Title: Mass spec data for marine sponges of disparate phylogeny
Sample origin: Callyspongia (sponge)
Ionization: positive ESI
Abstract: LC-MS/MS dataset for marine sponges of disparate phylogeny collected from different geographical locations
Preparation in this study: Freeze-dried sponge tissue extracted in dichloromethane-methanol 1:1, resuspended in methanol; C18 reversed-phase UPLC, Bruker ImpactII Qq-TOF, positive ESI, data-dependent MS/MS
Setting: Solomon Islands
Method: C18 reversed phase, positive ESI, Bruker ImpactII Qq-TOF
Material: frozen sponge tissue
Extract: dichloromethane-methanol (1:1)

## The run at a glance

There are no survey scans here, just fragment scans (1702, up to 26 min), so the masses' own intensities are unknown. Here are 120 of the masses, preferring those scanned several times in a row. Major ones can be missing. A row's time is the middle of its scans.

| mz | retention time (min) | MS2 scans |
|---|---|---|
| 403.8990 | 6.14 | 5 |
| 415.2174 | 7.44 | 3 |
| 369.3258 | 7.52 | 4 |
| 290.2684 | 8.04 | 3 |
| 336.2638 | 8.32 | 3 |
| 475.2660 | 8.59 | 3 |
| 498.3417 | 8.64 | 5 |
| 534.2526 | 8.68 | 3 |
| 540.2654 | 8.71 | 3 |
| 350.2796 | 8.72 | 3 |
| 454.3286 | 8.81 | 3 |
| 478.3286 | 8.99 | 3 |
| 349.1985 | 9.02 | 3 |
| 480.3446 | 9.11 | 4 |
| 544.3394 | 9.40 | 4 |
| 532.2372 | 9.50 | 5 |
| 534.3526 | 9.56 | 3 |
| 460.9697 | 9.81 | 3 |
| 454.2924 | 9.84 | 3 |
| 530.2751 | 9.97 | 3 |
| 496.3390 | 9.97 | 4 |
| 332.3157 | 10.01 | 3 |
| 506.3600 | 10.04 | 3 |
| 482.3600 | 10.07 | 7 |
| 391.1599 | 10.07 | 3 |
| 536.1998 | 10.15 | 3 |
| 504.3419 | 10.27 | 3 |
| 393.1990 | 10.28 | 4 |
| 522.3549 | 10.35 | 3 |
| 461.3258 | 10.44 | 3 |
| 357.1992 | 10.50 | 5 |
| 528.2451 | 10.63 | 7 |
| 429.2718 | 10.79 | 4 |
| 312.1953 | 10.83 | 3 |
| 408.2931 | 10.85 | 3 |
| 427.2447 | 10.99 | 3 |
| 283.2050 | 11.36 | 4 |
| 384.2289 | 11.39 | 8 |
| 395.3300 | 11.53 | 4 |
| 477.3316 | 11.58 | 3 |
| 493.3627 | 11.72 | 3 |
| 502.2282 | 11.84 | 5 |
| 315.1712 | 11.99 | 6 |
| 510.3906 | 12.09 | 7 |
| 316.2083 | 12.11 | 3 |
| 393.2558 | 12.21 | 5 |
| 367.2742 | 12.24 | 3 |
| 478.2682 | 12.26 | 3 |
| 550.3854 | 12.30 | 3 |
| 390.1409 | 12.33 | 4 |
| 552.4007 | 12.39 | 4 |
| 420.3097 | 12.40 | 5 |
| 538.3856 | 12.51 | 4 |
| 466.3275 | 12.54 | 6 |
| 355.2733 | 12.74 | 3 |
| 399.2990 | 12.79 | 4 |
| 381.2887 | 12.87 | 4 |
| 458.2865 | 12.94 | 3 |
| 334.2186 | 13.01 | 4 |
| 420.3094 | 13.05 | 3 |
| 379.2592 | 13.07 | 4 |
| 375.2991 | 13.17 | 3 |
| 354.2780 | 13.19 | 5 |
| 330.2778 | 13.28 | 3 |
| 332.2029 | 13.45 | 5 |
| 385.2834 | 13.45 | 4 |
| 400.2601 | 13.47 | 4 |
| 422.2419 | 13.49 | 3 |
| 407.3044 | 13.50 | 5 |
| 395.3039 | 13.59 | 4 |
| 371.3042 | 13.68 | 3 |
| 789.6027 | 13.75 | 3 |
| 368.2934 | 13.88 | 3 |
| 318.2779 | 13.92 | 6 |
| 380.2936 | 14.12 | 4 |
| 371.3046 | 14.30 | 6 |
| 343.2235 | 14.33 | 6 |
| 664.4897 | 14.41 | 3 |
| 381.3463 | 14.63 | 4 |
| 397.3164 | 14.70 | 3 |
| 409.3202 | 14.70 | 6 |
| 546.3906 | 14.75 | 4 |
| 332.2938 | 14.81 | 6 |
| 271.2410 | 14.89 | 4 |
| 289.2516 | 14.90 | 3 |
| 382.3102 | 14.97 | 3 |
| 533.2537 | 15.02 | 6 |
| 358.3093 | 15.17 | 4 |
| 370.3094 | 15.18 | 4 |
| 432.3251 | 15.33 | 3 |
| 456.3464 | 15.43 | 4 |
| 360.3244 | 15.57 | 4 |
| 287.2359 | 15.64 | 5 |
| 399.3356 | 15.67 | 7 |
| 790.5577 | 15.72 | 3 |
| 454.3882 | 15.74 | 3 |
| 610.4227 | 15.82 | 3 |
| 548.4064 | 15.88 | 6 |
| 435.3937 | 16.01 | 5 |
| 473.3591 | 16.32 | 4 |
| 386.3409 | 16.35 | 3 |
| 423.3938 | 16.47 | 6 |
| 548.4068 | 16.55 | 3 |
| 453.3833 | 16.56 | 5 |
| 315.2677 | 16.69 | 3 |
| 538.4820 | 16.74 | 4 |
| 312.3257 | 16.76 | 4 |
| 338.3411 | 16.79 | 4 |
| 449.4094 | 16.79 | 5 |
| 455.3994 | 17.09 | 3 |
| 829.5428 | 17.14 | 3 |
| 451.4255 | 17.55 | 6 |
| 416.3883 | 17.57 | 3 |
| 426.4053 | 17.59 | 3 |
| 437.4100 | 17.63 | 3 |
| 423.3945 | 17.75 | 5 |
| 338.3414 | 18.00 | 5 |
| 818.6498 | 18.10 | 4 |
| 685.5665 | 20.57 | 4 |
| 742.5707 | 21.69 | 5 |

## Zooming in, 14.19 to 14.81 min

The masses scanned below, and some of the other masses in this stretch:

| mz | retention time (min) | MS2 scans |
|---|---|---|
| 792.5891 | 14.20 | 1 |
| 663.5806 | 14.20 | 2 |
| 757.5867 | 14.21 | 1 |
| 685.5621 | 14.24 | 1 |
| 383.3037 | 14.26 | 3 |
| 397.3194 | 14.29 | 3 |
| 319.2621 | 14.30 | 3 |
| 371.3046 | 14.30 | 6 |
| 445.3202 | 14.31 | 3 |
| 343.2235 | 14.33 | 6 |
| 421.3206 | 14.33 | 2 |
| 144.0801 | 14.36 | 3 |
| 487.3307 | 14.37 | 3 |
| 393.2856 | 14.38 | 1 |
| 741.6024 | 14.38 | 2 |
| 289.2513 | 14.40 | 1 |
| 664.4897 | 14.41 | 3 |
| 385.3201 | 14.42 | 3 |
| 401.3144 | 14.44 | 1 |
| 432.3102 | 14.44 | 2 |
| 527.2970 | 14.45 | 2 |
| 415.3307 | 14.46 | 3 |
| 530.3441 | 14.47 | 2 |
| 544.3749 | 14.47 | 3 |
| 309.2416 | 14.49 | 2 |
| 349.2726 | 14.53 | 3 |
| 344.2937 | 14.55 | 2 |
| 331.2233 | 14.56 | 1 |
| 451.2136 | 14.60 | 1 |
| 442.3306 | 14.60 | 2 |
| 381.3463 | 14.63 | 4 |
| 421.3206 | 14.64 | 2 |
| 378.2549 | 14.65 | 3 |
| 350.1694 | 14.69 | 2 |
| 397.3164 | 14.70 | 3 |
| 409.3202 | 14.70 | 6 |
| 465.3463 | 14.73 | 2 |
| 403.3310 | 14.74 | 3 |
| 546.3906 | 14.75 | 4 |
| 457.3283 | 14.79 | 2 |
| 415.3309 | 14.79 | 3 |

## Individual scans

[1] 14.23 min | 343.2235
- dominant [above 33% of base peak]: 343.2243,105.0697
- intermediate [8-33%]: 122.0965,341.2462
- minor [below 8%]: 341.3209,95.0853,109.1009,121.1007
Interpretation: Ion formula probably C20H32NaO3+. Estimated probability 0.54.
Peak formulas, by exact mass: m/z 343.2243 C20H32NaO3+ precursor | m/z 121.1007 C9H13+ | m/z 109.1009 C8H13+ | m/z 105.0697 C8H9+ | m/z 95.0853 C7H11+

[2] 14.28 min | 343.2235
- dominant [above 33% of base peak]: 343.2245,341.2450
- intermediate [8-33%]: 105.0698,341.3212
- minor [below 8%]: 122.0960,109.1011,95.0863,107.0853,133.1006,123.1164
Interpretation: Ion formula probably C20H32NaO3+.

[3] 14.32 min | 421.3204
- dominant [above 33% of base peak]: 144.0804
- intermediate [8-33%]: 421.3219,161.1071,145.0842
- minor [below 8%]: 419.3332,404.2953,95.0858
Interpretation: [M+H]+ of FA 18:3 amide of tryptamine, C28H40N2O; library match, given at the level the spectrum supports. The chain is known only by its carbons and double bonds.
Peak formulas, by exact mass: m/z 421.3219 C28H41N2O+ precursor | m/z 404.2953 C28H38NO+ (NH3 lost) | m/z 161.1071 C10H13N2+ | m/z 144.0804 C10H10N+ | m/z 95.0858 C7H11+

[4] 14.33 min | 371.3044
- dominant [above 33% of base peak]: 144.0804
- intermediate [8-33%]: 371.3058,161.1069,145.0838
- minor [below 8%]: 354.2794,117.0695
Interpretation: [M+H]+, C24H38N2O, CCCCCCCCCCCCCC(=O)NCCc1c[nH]c2ccccc12, tryptamine-C14:0 [level 2] Chain, branch and double-bond positions are not determined.
Peak formulas, by exact mass: m/z 371.3058 C24H39N2O+ precursor | m/z 354.2794 C24H36NO+ (NH3 lost) | m/z 161.1069 C10H13N2+ | m/z 144.0804 C10H10N+ | m/z 117.0695 C9H9+

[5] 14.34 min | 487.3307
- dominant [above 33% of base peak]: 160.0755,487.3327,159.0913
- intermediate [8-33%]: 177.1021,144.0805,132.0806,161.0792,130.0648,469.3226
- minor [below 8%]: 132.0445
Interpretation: A weak lead: FA 22:6 amide of serotonin, C32H42N2O2, [M+H]+. Estimated probability 0.60.
Peak formulas, by exact mass: m/z 487.3327 C32H43N2O2+ precursor | m/z 469.3226 C32H41N2O+ (H2O lost) | m/z 177.1021 C10H13N2O+ | m/z 160.0755 C10H10NO+ | m/z 159.0913 C10H11N2+ | m/z 144.0805 C10H10N+ | m/z 132.0806 C9H10N+ | m/z 132.0445 C8H6NO+ | m/z 130.0648 C9H8N+

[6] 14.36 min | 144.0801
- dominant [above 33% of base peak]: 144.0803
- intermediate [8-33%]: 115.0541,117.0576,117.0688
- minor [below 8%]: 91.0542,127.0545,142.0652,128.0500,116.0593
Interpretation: Ion formula C10H10N+; adduct and structure open. Estimated probability 1.00. Likely class: Indoles and derivatives.
Peak formulas, by exact mass: m/z 144.0803 C10H10N+ precursor | m/z 128.0500 C9H6N+ (CH4 lost) | m/z 127.0545 C10H7+ (NH3 lost) | m/z 117.0688 C9H9+ (HCN lost) | m/z 117.0576 C8H7N+• | m/z 115.0541 C9H7+ (CH3N lost) | m/z 91.0542 C7H7+ (C3H3N lost)

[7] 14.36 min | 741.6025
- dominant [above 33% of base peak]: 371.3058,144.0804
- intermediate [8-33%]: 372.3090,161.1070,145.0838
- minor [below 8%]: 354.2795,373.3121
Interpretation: Comes out with scan 4, and the two masses fit one molecule, C24H38N2O, as [M+H]+ there and [2M+H]+ here. So this ion is probably C48H77N4O2+.
Peak formulas, by exact mass: m/z 371.3058 C24H39N2O+ | m/z 354.2795 C24H36NO+ | m/z 161.1070 C10H13N2+ | m/z 144.0804 C10H10N+

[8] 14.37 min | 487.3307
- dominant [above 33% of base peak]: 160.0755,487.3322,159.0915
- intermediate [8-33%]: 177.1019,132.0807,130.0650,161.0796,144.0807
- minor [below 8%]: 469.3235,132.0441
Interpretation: A weak lead: FA 22:6 amide of serotonin, C32H42N2O2, [M+H]+. Estimated probability 0.60.
Peak formulas, by exact mass: m/z 487.3322 C32H43N2O2+ precursor | m/z 177.1019 C10H13N2O+ | m/z 160.0755 C10H10NO+ | m/z 159.0915 C10H11N2+ | m/z 144.0807 C10H10N+ | m/z 132.0807 C9H10N+ | m/z 132.0441 C8H6NO+ | m/z 130.0650 C9H8N+

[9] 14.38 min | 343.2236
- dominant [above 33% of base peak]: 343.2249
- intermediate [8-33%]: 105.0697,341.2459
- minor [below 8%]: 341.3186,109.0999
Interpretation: Ion C20H32NaO3+, likely [M+Na]+ of C20H32O3; structure open.

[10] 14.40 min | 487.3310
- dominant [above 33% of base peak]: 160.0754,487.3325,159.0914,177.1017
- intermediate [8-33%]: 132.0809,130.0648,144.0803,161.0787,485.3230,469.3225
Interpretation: A weak lead: FA 22:6 amide of serotonin, C32H42N2O2, [M+H]+. Estimated probability 0.60.
Peak formulas, by exact mass: m/z 487.3325 C32H43N2O2+ precursor | m/z 469.3225 C32H41N2O+ (H2O lost) | m/z 177.1017 C10H13N2O+ | m/z 160.0754 C10H10NO+ | m/z 159.0914 C10H11N2+ | m/z 144.0803 C10H10N+ | m/z 132.0809 C9H10N+ | m/z 130.0648 C9H8N+

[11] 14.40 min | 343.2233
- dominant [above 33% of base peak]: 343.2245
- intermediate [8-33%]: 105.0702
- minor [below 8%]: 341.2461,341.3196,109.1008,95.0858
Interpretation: Ion formula probably C20H32NaO3+. Estimated probability 0.54.
Peak formulas, by exact mass: m/z 343.2245 C20H32NaO3+ precursor | m/z 109.1008 C8H13+ | m/z 105.0702 C8H9+ | m/z 95.0858 C7H11+

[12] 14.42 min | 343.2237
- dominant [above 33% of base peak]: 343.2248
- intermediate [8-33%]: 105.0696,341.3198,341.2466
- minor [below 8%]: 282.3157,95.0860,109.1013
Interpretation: Ion formula probably C20H32NaO3+.

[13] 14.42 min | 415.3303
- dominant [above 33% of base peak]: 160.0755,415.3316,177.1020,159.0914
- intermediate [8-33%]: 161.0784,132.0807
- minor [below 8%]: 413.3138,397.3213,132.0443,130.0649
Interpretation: [M+H]+ of C26H42N2O2: C16 0 N-Acyl Serotonin, CCCCCCCCCCCCCCCC(=O)NCCc1c[nH]c2ccc(O)cc12, or an isomer much like it. Estimated probability 0.91. Likely class: Indoles and derivatives.
Peak formulas, by exact mass: m/z 415.3316 C26H43N2O2+ precursor | m/z 397.3213 C26H41N2O+ (H2O lost) | m/z 177.1020 C10H13N2O+ | m/z 160.0755 C10H10NO+ | m/z 159.0914 C10H11N2+ | m/z 132.0807 C9H10N+ | m/z 132.0443 C8H6NO+ | m/z 130.0649 C9H8N+
Chance of each structure for C26H42N2O2 [M+H]+: C16 0 N-Acyl Serotonin, CCCCCCCCCCCCCCCC(=O)NCCc1c[nH]c2ccc(O)cc12 (38%) | N-[2-(1-hydroxyindol-3-yl)ethyl]hexadecanamide, CCCCCCCCCCCCCCCC(=O)NCCc1cn(O)c2ccccc12 (6%) | none of these (56%)

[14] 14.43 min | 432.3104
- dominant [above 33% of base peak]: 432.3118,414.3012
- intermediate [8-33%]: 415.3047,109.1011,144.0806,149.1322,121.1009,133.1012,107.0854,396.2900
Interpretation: Ion formula C26H42NO4+; adduct and structure open. Estimated probability 1.00.
Peak formulas, by exact mass: m/z 432.3118 C26H42NO4+ precursor | m/z 414.3012 C26H40NO3+ (H2O lost) | m/z 396.2900 C26H38NO2+ (2 H2O lost) | m/z 149.1322 C11H17+ | m/z 144.0806 C10H10N+ | m/z 133.1012 C10H13+ | m/z 121.1009 C9H13+ | m/z 109.1011 C8H13+ | m/z 107.0854 C8H11+

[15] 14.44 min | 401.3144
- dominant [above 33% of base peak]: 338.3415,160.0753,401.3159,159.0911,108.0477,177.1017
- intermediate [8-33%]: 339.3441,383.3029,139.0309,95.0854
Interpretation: Ion C25H41N2O2+, likely [M+H]+ of C25H40N2O2; structure open. Estimated probability 0.76.
Peak formulas, by exact mass: m/z 401.3159 C25H41N2O2+ precursor | m/z 383.3029 C25H39N2O+ (H2O lost) | m/z 177.1017 C10H13N2O+ | m/z 160.0753 C10H10NO+ | m/z 159.0911 C10H11N2+ | m/z 95.0854 C7H11+
Chance of each structure for C25H40N2O2 [M+H]+: N-[2-(5-hydroxy-1H-indol-3-yl)ethyl]pentadecanamide, CCCCCCCCCCCCCCC(=O)NCCc1c[nH]c2ccc(O)cc12 (in silico) (12%) | none of these (88%)

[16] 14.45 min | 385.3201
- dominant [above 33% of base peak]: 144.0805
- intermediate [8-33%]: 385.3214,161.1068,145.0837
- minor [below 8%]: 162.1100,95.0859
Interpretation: Ion C25H41N2O+, likely [M+H]+ of C25H40N2O; structure open. Estimated probability 0.99.
Peak formulas, by exact mass: m/z 385.3214 C25H41N2O+ precursor | m/z 161.1068 C10H13N2+ | m/z 144.0805 C10H10N+

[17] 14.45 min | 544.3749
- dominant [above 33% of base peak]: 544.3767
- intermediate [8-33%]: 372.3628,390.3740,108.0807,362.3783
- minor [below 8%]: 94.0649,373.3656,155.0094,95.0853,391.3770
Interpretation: A weak lead: LPE O-24:4, C29H54NO6P, [M+H]+. Estimated probability 0.66.
Peak formulas, by exact mass: m/z 544.3767 C29H55NO6P+ precursor | m/z 390.3740 C26H48NO+ | m/z 372.3628 C26H46N+ | m/z 362.3783 C25H48N+ | m/z 155.0094 C3H8O5P+ | m/z 108.0807 C7H10N+ | m/z 95.0853 C7H11+ | m/z 94.0649 C6H8N+

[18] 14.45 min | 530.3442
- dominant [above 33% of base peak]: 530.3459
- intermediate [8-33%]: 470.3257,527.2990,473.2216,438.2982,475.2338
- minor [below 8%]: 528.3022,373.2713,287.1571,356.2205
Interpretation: Ion formula C29H49NNaO6+; adduct and structure open. This scan alone may not settle the call.

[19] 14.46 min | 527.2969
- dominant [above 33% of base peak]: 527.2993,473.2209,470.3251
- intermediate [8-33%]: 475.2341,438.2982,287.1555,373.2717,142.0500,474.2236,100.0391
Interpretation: Fragments with one fitting formula: 142.0500 C6H8NO3+, 100.0391 C4H6NO2+. No confident formula. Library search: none.

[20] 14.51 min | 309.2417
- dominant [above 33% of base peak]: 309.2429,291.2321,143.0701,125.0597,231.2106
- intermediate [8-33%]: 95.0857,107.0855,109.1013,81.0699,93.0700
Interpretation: Ion formula C19H33O3+; adduct and structure open. Estimated probability 0.99.
Peak formulas, by exact mass: m/z 309.2429 C19H33O3+ precursor | m/z 291.2321 C19H31O2+ (H2O lost) | m/z 231.2106 C17H27+ (C2H6O3 lost) | m/z 143.0701 C7H11O3+ | m/z 125.0597 C7H9O2+ | m/z 109.1013 C8H13+ | m/z 107.0855 C8H11+ | m/z 95.0857 C7H11+ | m/z 93.0700 C7H9+ | m/z 81.0699 C6H9+

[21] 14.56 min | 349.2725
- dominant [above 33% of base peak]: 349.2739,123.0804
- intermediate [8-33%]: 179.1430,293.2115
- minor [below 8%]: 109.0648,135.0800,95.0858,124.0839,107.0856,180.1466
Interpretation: Ion C22H37O3+, likely [M+H]+ of C22H36O3; structure open. Estimated probability 0.77.
Peak formulas, by exact mass: m/z 349.2739 C22H37O3+ precursor | m/z 293.2115 C18H29O3+ (C4H8 lost) | m/z 179.1430 C12H19O+ | m/z 135.0800 C9H11O+ | m/z 123.0804 C8H11O+ | m/z 109.0648 C7H9O+ | m/z 107.0856 C8H11+ | m/z 95.0858 C7H11+
Chance of each structure for C22H36O3 [M+H]+: 12,15-Epoxy-13,14-dimethyleicosa-10,12,14-trienoic acid, CCCCCc1oc(C=CCCCCCCCCC(=O)O)c(C)c1C (34%) | none of these (66%)

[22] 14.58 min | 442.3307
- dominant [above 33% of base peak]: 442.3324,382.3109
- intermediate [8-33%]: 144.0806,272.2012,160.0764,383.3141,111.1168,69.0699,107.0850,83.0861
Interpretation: Ion formula probably C28H44NO3+. Estimated probability 0.54.
Peak formulas, by exact mass: m/z 442.3324 C28H44NO3+ precursor | m/z 382.3109 C26H40NO+ (C2H4O2 lost) | m/z 272.2012 C18H26NO+ | m/z 160.0764 C10H10NO+ | m/z 144.0806 C10H10N+ | m/z 111.1168 C8H15+ | m/z 107.0850 C8H11+ | m/z 83.0861 C6H11+ | m/z 69.0699 C5H9+

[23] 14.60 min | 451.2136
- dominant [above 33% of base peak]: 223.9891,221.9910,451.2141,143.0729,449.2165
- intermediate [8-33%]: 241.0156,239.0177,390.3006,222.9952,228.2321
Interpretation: No confident formula. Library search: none.

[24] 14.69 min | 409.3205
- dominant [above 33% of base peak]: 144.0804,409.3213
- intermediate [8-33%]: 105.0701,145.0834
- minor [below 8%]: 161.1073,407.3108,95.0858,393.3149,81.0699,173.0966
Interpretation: Ion C27H41N2O+, likely [M+H]+ of C27H40N2O; structure open. Estimated probability 0.83. Likely class: Indoles and derivatives.
Peak formulas, by exact mass: m/z 409.3213 C27H41N2O+ precursor | m/z 161.1073 C10H13N2+ | m/z 144.0804 C10H10N+ | m/z 105.0701 C8H9+ | m/z 95.0858 C7H11+

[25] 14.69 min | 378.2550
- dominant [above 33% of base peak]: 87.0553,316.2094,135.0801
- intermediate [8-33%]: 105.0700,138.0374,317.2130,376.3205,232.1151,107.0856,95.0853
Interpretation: Fragments with one fitting formula: 107.0856 C8H11+, 105.0700 C8H9+, 95.0853 C7H11+, 87.0553 C3H7N2O+. No confident formula. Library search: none.

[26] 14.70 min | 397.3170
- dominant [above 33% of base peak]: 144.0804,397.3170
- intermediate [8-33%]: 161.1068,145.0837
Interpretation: Fragments with one fitting formula: 161.1068 C10H13N2+, 144.0804 C10H10N+. Formula candidates: C21H41N4O3+, score 0.33. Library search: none.

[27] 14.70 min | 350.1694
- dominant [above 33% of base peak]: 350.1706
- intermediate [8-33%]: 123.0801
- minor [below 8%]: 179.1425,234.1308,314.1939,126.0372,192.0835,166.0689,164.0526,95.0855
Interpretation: Precursor loses HCl to 314.1939. Fragments with one fitting formula: 95.0855 C7H11+. No confident formula. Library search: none.

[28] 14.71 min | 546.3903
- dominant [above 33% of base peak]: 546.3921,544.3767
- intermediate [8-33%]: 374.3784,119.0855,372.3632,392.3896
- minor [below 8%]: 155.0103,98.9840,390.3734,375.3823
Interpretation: Ion C29H57NO6P+; neutral C29H56NO6P, RDBE 3; structure open.
Peak formulas, by exact mass: m/z 546.3921 C29H57NO6P+ precursor | m/z 392.3896 C26H50NO+ | m/z 390.3734 C26H48NO+ | m/z 374.3784 C26H48N+ | m/z 372.3632 C26H46N+ | m/z 155.0103 C3H8O5P+ | m/z 119.0855 C9H11+ | m/z 98.9840 H4O4P+

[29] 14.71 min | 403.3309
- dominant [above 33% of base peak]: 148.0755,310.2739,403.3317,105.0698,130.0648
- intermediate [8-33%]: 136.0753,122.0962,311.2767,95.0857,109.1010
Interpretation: Fragments with one fitting formula: 130.0648 C9H8N+, 122.0962 C8H12N+, 109.1010 C8H13+, 105.0698 C8H9+, 95.0857 C7H11+. Often a marker: 130.0648 (indole methylene); isomers are possible. Formula candidates: C25H43N2O2+, score 0.49. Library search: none.

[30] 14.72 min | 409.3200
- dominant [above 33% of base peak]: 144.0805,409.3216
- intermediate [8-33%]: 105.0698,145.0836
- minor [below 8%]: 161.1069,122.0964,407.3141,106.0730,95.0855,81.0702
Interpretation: Ion C27H41N2O+, likely [M+H]+ of C27H40N2O; structure open. Estimated probability 0.82.
Peak formulas, by exact mass: m/z 161.1069 C10H13N2+ | m/z 144.0805 C10H10N+ | m/z 105.0698 C8H9+

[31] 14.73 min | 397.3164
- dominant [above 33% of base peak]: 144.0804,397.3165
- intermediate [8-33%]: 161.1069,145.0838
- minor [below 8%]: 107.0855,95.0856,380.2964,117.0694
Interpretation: Fragments with one fitting formula: 161.1069 C10H13N2+, 144.0804 C10H10N+. Formula candidates: C21H41N4O3+, score 0.16. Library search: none.

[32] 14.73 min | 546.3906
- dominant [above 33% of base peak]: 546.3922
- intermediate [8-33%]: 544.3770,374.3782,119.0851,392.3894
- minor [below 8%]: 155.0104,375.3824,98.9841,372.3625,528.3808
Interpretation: Precursor loses H2O to 528.3808. Fragments with one fitting formula: 119.0851 C9H11+. No confident formula. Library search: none.

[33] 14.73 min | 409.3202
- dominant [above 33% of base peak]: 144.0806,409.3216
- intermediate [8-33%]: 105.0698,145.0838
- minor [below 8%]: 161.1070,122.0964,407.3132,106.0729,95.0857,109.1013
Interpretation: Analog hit: FA 18:1 amide of tryptamine | [M+H]+ | delta -16.0313 | -CH4. That gives C27H40N2O ([M+H]+). The link is tentative.
Peak formulas, by exact mass: m/z 409.3216 C27H41N2O+ precursor | m/z 161.1070 C10H13N2+ | m/z 144.0806 C10H10N+ | m/z 109.1013 C8H13+ | m/z 105.0698 C8H9+ | m/z 95.0857 C7H11+

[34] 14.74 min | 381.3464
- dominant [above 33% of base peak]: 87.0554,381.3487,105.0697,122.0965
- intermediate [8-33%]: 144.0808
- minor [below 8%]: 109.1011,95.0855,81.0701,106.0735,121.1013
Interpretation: Formula candidates: C23H45N2O2+, score 0.85. If right, neutral C23H44N2O2, [M+H]+. If C23H45N2O2+: assigned product ions: 144.0808 C10H10N+, 122.0965 C8H12N+, 109.1011 C8H13+, 105.0697 C8H9+, 95.0855 C7H11+, 87.0554 C3H7N2O+, 81.0701 C6H9+. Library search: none.

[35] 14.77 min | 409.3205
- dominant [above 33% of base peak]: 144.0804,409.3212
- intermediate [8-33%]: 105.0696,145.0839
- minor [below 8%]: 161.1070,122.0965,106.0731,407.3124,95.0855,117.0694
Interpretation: Ion C27H41N2O+, likely [M+H]+ of C27H40N2O; structure open. Estimated probability 0.82.
Peak formulas, by exact mass: m/z 409.3212 C27H41N2O+ precursor | m/z 161.1070 C10H13N2+ | m/z 144.0804 C10H10N+ | m/z 122.0965 C8H12N+ | m/z 105.0696 C8H9+

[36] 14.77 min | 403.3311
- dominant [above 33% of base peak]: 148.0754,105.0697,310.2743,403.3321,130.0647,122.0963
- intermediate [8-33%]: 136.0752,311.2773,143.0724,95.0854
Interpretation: Formula candidates: C25H43N2O2+, score 0.50. If right, neutral C25H42N2O2, [M+H]+. If C25H43N2O2+: assigned product ions: 310.2743 C19H36NO2+, 148.0754 C9H10NO+, 136.0752 C8H10NO+, 130.0647 C9H8N+, 122.0963 C8H12N+, 105.0697 C8H9+, 95.0854 C7H11+. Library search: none.

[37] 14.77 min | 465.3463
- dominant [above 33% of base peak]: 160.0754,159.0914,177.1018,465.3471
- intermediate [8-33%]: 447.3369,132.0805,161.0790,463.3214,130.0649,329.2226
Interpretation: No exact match. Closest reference: FA 20:1 amide of serotonin ([M+H]+ 469.3789), shifted by -4.0313 (-H4). Likely C30H44N2O2, observed as [M+H]+. The scaffold is a hypothesis.
Peak formulas, by exact mass: m/z 465.3471 C30H45N2O2+ precursor | m/z 447.3369 C30H43N2O+ (H2O lost) | m/z 177.1018 C10H13N2O+ | m/z 160.0754 C10H10NO+ | m/z 159.0914 C10H11N2+ | m/z 132.0805 C9H10N+ | m/z 130.0649 C9H8N+

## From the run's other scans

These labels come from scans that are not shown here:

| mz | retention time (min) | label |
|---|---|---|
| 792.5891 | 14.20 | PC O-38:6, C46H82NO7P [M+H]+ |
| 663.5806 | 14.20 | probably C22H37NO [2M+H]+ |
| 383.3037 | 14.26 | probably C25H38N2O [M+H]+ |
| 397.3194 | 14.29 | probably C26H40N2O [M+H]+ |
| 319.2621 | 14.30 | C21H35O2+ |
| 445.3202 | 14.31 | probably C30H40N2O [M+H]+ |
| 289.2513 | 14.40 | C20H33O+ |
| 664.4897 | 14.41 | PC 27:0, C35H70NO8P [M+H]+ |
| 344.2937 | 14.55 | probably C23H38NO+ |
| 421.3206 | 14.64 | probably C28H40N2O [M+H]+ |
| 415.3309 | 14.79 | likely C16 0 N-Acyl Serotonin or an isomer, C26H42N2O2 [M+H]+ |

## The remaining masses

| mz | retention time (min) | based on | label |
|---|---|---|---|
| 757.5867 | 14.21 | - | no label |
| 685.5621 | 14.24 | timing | probably [2M+Na]+ of the molecule that gives 663.5806 (C22H37NO) |
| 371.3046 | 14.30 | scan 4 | putatively tryptamine-C14:0 or an isomer, C24H38N2O [M+H]+ |
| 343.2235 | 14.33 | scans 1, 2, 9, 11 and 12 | probably C20H32O3 [M+Na]+ |
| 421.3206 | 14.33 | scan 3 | putatively FA 18:3 amide of tryptamine, C28H40N2O [M+H]+ |
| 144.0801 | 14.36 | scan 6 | C10H10N+ |
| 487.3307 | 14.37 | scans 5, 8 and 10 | tentatively FA 22:6 amide of serotonin, C32H42N2O2 [M+H]+ |
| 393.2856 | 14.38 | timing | probably [M+Na]+ of the molecule that gives 371.3046 (putatively tryptamine-C14:0 or an isomer) |
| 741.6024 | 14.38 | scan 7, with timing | probably [2M+H]+ of the molecule that gives 371.3046 (putatively tryptamine-C14:0 or an isomer) |
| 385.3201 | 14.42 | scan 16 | probably C25H40N2O [M+H]+ |
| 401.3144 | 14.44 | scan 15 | probably C25H40N2O2 [M+H]+ |
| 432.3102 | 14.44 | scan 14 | C26H42NO4+ |
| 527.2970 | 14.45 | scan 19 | no label |
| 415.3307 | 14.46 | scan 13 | C16 0 N-Acyl Serotonin or an isomer, C26H42N2O2 [M+H]+ |
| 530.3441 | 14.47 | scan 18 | probably C29H49NNaO6+ |
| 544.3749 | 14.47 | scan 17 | tentatively LPE O-24:4, C29H54NO6P [M+H]+ |
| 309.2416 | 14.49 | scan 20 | C19H33O3+ |
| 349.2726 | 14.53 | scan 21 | probably C22H36O3 [M+H]+ |
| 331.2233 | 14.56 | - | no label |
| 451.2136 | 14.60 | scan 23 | no label |
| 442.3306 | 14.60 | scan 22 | tentatively C28H44NO3+ |
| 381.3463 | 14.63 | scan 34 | no label |
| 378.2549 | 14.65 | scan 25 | no label |
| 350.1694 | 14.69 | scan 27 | no label |
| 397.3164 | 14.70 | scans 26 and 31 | no label |
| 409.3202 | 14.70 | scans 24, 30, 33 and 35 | probably C27H40N2O [M+H]+ |
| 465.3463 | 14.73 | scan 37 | probably C30H44N2O2 [M+H]+ |
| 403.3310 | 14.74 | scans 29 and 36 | no label |
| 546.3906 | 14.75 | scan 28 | C29H57NO6P+ |
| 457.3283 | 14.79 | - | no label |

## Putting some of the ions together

- At 14.20 min, 2 masses probably come from one molecule, C22H37NO: 663.5806 [2M+H]+ and 685.5621 [2M+Na]+.
- At 14.30 min, 3 masses probably come from one molecule, putatively tryptamine-C14:0 or an isomer (C24H38N2O): 371.3046 [M+H]+, 393.2856 [M+Na]+ and 741.6024 [2M+H]+.